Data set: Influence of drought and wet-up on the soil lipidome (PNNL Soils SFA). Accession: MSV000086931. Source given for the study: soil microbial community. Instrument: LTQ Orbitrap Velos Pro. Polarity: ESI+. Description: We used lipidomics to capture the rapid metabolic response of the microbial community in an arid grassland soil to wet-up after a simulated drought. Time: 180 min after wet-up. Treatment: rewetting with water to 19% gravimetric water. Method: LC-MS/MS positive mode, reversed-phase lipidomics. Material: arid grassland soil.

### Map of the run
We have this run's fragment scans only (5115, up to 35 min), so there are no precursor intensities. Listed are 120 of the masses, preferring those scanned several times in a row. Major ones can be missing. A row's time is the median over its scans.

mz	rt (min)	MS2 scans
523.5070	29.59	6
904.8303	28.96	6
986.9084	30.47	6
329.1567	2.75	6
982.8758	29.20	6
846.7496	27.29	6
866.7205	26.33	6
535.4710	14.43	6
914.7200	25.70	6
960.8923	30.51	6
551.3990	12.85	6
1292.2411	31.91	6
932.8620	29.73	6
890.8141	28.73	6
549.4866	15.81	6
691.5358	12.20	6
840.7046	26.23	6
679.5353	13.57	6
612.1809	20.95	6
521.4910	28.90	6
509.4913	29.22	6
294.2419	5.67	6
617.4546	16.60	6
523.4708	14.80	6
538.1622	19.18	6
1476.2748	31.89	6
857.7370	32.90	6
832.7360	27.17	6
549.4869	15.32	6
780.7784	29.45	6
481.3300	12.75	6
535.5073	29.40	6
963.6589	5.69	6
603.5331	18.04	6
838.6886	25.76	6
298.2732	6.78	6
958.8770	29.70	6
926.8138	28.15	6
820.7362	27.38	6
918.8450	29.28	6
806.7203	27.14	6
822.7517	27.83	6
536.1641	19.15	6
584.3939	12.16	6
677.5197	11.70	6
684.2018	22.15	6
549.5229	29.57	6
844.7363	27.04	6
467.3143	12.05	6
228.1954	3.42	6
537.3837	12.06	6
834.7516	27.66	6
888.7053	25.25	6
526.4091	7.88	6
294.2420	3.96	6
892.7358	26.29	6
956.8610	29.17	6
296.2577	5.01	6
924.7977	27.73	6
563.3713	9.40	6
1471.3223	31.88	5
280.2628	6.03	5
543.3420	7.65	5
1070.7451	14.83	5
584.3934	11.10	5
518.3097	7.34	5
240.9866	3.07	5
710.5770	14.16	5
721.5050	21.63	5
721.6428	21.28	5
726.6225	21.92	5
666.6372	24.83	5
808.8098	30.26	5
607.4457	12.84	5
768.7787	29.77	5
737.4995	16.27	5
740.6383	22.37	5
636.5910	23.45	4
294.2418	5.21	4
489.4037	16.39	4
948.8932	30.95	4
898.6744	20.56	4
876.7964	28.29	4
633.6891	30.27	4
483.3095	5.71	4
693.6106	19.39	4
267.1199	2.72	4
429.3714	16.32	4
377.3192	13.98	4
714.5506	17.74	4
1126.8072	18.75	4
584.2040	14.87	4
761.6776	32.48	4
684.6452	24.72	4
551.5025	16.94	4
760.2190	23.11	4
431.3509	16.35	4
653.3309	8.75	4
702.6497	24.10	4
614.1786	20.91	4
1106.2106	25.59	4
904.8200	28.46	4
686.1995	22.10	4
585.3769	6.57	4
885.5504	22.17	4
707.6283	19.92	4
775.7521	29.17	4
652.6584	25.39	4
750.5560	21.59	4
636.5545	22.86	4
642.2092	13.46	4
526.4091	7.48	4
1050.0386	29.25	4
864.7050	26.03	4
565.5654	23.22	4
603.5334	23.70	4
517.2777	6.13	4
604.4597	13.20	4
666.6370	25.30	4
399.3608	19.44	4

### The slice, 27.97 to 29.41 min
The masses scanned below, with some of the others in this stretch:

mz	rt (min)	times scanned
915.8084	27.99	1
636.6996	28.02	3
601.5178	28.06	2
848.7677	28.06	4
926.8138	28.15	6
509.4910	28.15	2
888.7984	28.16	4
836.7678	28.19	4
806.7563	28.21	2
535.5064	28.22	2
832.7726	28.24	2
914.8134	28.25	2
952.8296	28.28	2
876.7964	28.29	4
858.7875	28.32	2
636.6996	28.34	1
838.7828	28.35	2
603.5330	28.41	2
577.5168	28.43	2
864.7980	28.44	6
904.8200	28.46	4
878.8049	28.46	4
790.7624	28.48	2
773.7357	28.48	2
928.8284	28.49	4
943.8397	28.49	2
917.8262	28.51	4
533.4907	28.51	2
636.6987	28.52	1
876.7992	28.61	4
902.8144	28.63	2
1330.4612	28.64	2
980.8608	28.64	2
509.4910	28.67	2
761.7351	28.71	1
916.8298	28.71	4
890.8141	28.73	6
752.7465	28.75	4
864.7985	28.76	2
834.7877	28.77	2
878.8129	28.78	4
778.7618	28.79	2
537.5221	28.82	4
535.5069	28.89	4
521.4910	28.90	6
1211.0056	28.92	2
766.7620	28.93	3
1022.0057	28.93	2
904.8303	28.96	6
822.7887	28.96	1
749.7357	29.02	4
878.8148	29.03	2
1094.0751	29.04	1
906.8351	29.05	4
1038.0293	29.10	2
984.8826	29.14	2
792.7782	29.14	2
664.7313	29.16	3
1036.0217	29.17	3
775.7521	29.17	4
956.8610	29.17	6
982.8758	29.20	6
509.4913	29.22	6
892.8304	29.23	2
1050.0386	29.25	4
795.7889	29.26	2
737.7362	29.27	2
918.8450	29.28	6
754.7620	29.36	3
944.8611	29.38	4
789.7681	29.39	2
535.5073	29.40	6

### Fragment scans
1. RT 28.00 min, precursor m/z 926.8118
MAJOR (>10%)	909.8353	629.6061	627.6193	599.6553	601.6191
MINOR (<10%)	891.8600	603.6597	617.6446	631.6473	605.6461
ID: Best ion formula, uncertain: C59H108NO6+. This scan alone may not settle the call.

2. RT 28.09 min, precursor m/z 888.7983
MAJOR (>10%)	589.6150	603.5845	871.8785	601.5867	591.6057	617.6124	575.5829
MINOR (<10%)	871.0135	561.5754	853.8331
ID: Best ion formula, uncertain: C56H106NO6+.

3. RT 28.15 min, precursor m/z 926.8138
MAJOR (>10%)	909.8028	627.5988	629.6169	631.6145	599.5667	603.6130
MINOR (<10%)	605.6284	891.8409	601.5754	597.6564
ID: Best ion formula, uncertain: C59H108NO6+.

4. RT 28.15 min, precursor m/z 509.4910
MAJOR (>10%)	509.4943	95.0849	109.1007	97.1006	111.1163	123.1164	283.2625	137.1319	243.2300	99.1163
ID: Best ion formula, uncertain: C33H65O3+.
Fragment ions: m/z 95.0849 C7H11+; m/z 97.1006 C7H13+; m/z 99.1163 C7H15+; m/z 109.1007 C8H13+; m/z 111.1163 C8H15+; m/z 123.1164 C9H15+; m/z 137.1319 C10H17+; m/z 283.2625 C18H35O2+; m/z 509.4943 C33H65O3+ precursor

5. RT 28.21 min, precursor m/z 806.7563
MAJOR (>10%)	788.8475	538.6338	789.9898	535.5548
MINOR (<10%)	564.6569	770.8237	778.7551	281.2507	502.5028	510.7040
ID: Best ion formula, uncertain: C51H100NO5+.

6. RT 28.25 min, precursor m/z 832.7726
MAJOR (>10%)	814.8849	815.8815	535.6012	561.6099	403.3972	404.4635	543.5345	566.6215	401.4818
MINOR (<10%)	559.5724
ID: Best ion formula, uncertain: C53H102NO5+. This scan alone may not settle the call.

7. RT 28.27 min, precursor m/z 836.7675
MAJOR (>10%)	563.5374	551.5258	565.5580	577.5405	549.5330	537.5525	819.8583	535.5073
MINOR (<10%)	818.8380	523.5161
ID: Best ion formula, uncertain: C52H102NO6+.
Fragment ions: m/z 535.5073 C35H67O3+; m/z 563.5374 C37H71O3+

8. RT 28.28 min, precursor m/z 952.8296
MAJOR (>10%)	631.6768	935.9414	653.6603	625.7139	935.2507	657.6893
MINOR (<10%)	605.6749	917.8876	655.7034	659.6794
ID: Best ion formula, uncertain: C61H110NO6+.

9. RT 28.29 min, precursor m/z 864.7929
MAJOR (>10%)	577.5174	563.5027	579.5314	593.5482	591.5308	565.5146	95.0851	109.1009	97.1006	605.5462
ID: Low-mass fragments fit 109.1009 C8H13+, 97.1006 C7H13+, 95.0851 C7H11+.

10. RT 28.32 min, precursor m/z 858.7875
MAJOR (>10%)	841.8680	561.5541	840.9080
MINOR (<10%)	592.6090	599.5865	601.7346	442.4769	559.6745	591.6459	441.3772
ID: Best ion formula, uncertain: C55H104NO5+. This scan alone may not settle the call. Much of the strong signal is not assigned to this ion.

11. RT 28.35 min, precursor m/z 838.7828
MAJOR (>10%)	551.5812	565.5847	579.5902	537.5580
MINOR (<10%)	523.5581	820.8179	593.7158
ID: Best ion formula, uncertain: C52H104NO6+.

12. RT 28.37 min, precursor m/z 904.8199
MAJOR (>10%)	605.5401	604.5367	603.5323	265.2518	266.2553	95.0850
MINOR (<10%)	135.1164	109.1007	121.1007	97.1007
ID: The ion is C57H108NO6+. The selected precursor is its M+2 isotope peak.

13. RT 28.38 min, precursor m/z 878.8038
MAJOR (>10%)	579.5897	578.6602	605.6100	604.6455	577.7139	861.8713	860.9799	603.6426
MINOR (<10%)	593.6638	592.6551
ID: The ion is C55H106NO6+. The selected precursor is its M+2 isotope peak.

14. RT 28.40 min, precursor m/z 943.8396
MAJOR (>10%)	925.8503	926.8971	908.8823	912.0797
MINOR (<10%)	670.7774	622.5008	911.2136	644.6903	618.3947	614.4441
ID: Best ion formula, uncertain: C59H111N2O6+. Another ion of the same compound would help confirm this.

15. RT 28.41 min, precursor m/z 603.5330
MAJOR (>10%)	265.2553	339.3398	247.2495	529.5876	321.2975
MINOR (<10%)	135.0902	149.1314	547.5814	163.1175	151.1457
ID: Best ion formula, uncertain: C39H71O4+. Much of the strong signal is not assigned to this ion.

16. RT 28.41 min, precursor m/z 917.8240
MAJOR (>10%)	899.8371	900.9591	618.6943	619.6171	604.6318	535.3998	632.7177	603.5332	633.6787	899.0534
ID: Best ion formula, uncertain: C57H109N2O6+. Another ion of the same compound would help confirm this.

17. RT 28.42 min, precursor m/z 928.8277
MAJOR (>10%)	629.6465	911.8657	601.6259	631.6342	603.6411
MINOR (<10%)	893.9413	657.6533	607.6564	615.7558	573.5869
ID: Best ion formula, uncertain: C59H110NO6+.
Fragment ions: m/z 601.6259 C42H81O+; m/z 603.6411 C42H83O+; m/z 631.6342 C43H83O2+; m/z 657.6533 C45H85O2+

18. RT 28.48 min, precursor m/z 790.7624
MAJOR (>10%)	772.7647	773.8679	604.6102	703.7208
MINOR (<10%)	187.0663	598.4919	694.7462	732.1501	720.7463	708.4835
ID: Best ion formula, uncertain: C51H100NO4+. This scan alone may not settle the call.

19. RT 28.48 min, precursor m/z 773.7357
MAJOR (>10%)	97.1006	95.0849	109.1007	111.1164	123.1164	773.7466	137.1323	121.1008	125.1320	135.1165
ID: Best ion formula, uncertain: C51H97O4+.
Fragment ions: m/z 95.0849 C7H11+; m/z 97.1006 C7H13+; m/z 109.1007 C8H13+; m/z 111.1164 C8H15+; m/z 121.1008 C9H13+; m/z 123.1164 C9H15+; m/z 125.1320 C9H17+; m/z 135.1165 C10H15+; m/z 137.1323 C10H17+

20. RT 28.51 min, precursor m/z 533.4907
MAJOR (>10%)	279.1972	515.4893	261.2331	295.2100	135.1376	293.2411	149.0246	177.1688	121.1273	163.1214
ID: Best ion formula, uncertain: C35H65O3+. This scan alone may not settle the call. Much of the strong signal is not assigned to this ion.

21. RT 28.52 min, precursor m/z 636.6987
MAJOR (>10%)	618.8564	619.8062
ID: Reads as inorganic or metal-containing ion. This scan alone may not settle the call.

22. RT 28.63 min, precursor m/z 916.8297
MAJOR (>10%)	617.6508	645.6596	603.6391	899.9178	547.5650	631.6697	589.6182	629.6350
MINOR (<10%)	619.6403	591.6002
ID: Best ion formula, uncertain: C58H110NO6+. This scan alone may not settle the call.

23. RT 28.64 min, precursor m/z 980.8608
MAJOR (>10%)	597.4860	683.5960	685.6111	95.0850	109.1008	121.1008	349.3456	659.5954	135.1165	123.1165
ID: Level 3: TG 60:6 | C63H110O6 | [M+NH4]+.
Fragment ions: m/z 95.0850 C7H11+; m/z 109.1008 C8H13+; m/z 121.1008 C9H13+; m/z 123.1165 C9H15+; m/z 135.1165 C10H15+; m/z 349.3456 C24H45O+; m/z 597.4860 C39H65O4+; m/z 659.5954 C43H79O4+; m/z 683.5960 C45H79O4+; m/z 685.6111 C45H81O4+

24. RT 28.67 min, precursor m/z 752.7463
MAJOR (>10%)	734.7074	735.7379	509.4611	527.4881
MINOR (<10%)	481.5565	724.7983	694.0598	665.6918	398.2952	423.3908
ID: Best ion formula, uncertain: C48H98NO4+. This scan alone may not settle the call.

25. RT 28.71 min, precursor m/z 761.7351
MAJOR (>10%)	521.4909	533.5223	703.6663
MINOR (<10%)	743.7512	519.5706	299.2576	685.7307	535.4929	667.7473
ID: Best ion formula, uncertain: C50H97O4+.
Fragment ions: m/z 299.2576 C18H35O3+; m/z 521.4909 C34H65O3+

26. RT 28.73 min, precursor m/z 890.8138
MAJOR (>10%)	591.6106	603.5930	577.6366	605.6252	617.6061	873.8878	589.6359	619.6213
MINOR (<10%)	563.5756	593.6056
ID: The ion is C56H108NO6+. This scan alone may not settle the call.

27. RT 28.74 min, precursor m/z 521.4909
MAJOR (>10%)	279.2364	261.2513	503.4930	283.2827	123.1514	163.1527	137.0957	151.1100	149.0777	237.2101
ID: Low-mass fragments fit 137.0957 C9H13O+.

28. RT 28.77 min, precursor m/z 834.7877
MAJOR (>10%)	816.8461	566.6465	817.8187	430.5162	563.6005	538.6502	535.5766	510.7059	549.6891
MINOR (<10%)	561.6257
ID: Best ion formula, uncertain: C53H104NO5+.

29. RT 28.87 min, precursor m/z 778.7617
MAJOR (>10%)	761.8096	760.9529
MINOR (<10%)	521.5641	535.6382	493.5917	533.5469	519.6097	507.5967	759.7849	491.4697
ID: Best ion formula, uncertain: C50H100NO4+. This scan alone may not settle the call. Much of the strong signal is not assigned to this ion.

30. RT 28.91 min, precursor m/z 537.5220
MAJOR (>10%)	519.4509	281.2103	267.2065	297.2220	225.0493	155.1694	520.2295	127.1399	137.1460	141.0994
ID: Best ion formula, uncertain: C35H69O3+. This scan alone may not settle the call.

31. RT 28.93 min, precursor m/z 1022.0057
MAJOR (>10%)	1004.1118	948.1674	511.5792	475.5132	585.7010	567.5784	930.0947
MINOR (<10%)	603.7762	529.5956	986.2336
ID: Best ion formula, uncertain: C66H133O6+. This scan alone may not settle the call. Much of the strong signal is not assigned to this ion.

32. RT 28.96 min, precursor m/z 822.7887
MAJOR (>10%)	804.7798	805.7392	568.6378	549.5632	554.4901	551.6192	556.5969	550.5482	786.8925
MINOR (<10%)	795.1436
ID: The ion is C52H104NO5+.

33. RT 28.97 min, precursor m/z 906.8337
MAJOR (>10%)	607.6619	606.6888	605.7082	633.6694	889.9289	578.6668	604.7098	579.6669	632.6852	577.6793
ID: Best ion formula, uncertain: C57H110NO6+. The selected precursor is its M+2 isotope peak.

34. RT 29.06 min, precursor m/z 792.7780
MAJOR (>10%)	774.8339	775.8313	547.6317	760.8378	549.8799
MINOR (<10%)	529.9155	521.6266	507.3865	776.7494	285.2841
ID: Best ion formula, uncertain: C51H102NO4+. This scan alone may not settle the call.

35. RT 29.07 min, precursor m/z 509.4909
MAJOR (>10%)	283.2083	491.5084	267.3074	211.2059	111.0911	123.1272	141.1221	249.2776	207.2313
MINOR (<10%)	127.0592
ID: Low-mass fragments fit 111.0911 C6H11N2+.

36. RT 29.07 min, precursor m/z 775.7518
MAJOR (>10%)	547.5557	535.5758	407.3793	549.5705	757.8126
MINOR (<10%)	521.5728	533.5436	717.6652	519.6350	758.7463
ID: Best ion formula, uncertain: C51H99O4+. Another ion of the same compound would help confirm this. Much of the strong signal is not assigned to this ion.

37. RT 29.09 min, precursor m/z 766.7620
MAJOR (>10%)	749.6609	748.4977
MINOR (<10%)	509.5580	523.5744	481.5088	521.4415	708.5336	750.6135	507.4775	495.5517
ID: Best ion formula, uncertain: C49H100NO4+. This scan alone may not settle the call. Much of the strong signal is not assigned to this ion.

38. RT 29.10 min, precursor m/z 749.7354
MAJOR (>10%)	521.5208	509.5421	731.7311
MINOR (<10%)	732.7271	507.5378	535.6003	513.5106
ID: Best ion formula, uncertain: C49H97O4+. This scan alone may not settle the call. Much of the strong signal is not assigned to this ion.

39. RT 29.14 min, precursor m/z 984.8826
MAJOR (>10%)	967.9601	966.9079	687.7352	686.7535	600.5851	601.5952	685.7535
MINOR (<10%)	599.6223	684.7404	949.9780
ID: Best ion formula, uncertain: C63H116NO6+. The selected precursor is its M+2 isotope peak.

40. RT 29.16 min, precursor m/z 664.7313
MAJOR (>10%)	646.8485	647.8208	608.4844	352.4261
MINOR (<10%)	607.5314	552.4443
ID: Reads as inorganic or metal-containing ion. This scan alone may not settle the call.

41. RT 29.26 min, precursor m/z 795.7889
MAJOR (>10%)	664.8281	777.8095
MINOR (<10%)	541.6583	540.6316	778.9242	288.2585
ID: Best ion formula, uncertain: C50H103N2O4+. Another ion of the same compound would help confirm this.

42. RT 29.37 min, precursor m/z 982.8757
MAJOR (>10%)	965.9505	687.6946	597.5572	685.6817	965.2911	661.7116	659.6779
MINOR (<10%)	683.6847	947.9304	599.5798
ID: Best ion formula, uncertain: C63H116NO6+.

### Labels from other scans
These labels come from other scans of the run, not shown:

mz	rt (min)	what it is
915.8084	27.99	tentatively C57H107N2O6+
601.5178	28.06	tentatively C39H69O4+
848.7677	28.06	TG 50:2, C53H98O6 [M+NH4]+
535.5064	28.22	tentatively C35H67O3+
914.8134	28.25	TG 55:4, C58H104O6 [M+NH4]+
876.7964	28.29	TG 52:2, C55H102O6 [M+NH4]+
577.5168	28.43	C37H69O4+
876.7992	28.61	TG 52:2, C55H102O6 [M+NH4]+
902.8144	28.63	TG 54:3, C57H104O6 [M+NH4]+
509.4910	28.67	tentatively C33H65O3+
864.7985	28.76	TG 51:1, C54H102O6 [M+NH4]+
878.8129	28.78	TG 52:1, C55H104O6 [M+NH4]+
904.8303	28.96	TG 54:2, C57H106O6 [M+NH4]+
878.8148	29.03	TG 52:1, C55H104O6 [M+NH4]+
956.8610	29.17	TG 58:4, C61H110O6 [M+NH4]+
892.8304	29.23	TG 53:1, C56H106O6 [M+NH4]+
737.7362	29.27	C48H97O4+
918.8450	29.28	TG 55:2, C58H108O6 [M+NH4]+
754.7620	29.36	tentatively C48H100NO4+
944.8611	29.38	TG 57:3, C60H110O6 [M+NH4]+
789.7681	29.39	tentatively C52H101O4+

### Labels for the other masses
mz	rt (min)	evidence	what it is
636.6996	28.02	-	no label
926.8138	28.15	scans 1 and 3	tentatively C59H108NO6+
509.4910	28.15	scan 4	tentatively C33H65O3+
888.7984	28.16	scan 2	tentatively C56H106NO6+
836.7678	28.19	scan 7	tentatively C52H102NO6+
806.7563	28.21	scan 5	tentatively C51H100NO5+
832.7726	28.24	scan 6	tentatively C53H102NO5+
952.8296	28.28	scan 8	tentatively C61H110NO6+
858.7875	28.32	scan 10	tentatively C55H104NO5+ (the spectrum may be mixed)
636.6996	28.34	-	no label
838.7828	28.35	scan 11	tentatively C52H104NO6+
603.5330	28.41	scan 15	tentatively C39H71O4+ (the spectrum may be mixed)
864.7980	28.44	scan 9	no label
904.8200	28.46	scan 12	perhaps an isotope peak of C57H108NO6+
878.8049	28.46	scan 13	perhaps an isotope peak of C55H106NO6+
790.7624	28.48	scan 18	tentatively C51H100NO4+
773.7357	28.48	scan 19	tentatively C51H97O4+
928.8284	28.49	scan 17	tentatively C59H110NO6+
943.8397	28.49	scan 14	tentatively C59H111N2O6+
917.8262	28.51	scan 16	tentatively C57H109N2O6+
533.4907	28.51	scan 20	tentatively C35H65O3+ (the spectrum may be mixed)
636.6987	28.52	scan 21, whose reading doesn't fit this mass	no label
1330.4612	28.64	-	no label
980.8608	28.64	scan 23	TG 60:6, C63H110O6 [M+NH4]+
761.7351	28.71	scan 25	tentatively C50H97O4+
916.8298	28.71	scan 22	tentatively C58H110NO6+
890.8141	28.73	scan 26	probably C56H108NO6+
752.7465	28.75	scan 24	tentatively C48H98NO4+
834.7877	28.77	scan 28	tentatively C53H104NO5+
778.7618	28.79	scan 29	tentatively C50H100NO4+ (the spectrum may be mixed)
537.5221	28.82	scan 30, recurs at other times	tentatively C35H69O3+ (perhaps background, or a peak's tail)
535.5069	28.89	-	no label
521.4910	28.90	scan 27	no label
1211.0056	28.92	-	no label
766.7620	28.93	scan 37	tentatively C49H100NO4+ (the spectrum may be mixed)
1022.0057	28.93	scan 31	tentatively C66H133O6+ (the spectrum may be mixed)
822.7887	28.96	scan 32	probably C52H104NO5+
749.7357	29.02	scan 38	tentatively C49H97O4+ (the spectrum may be mixed)
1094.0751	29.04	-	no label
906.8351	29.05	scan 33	perhaps an isotope peak of C57H110NO6+
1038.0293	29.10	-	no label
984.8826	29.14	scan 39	perhaps an isotope peak of C63H116NO6+
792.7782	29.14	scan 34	tentatively C51H102NO4+
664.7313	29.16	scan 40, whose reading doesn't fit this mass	no label
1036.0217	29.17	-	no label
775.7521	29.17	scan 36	tentatively C51H99O4+ (the spectrum may be mixed)
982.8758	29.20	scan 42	tentatively C63H116NO6+
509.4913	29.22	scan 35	no label
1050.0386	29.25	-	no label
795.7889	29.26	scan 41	tentatively C50H103N2O4+
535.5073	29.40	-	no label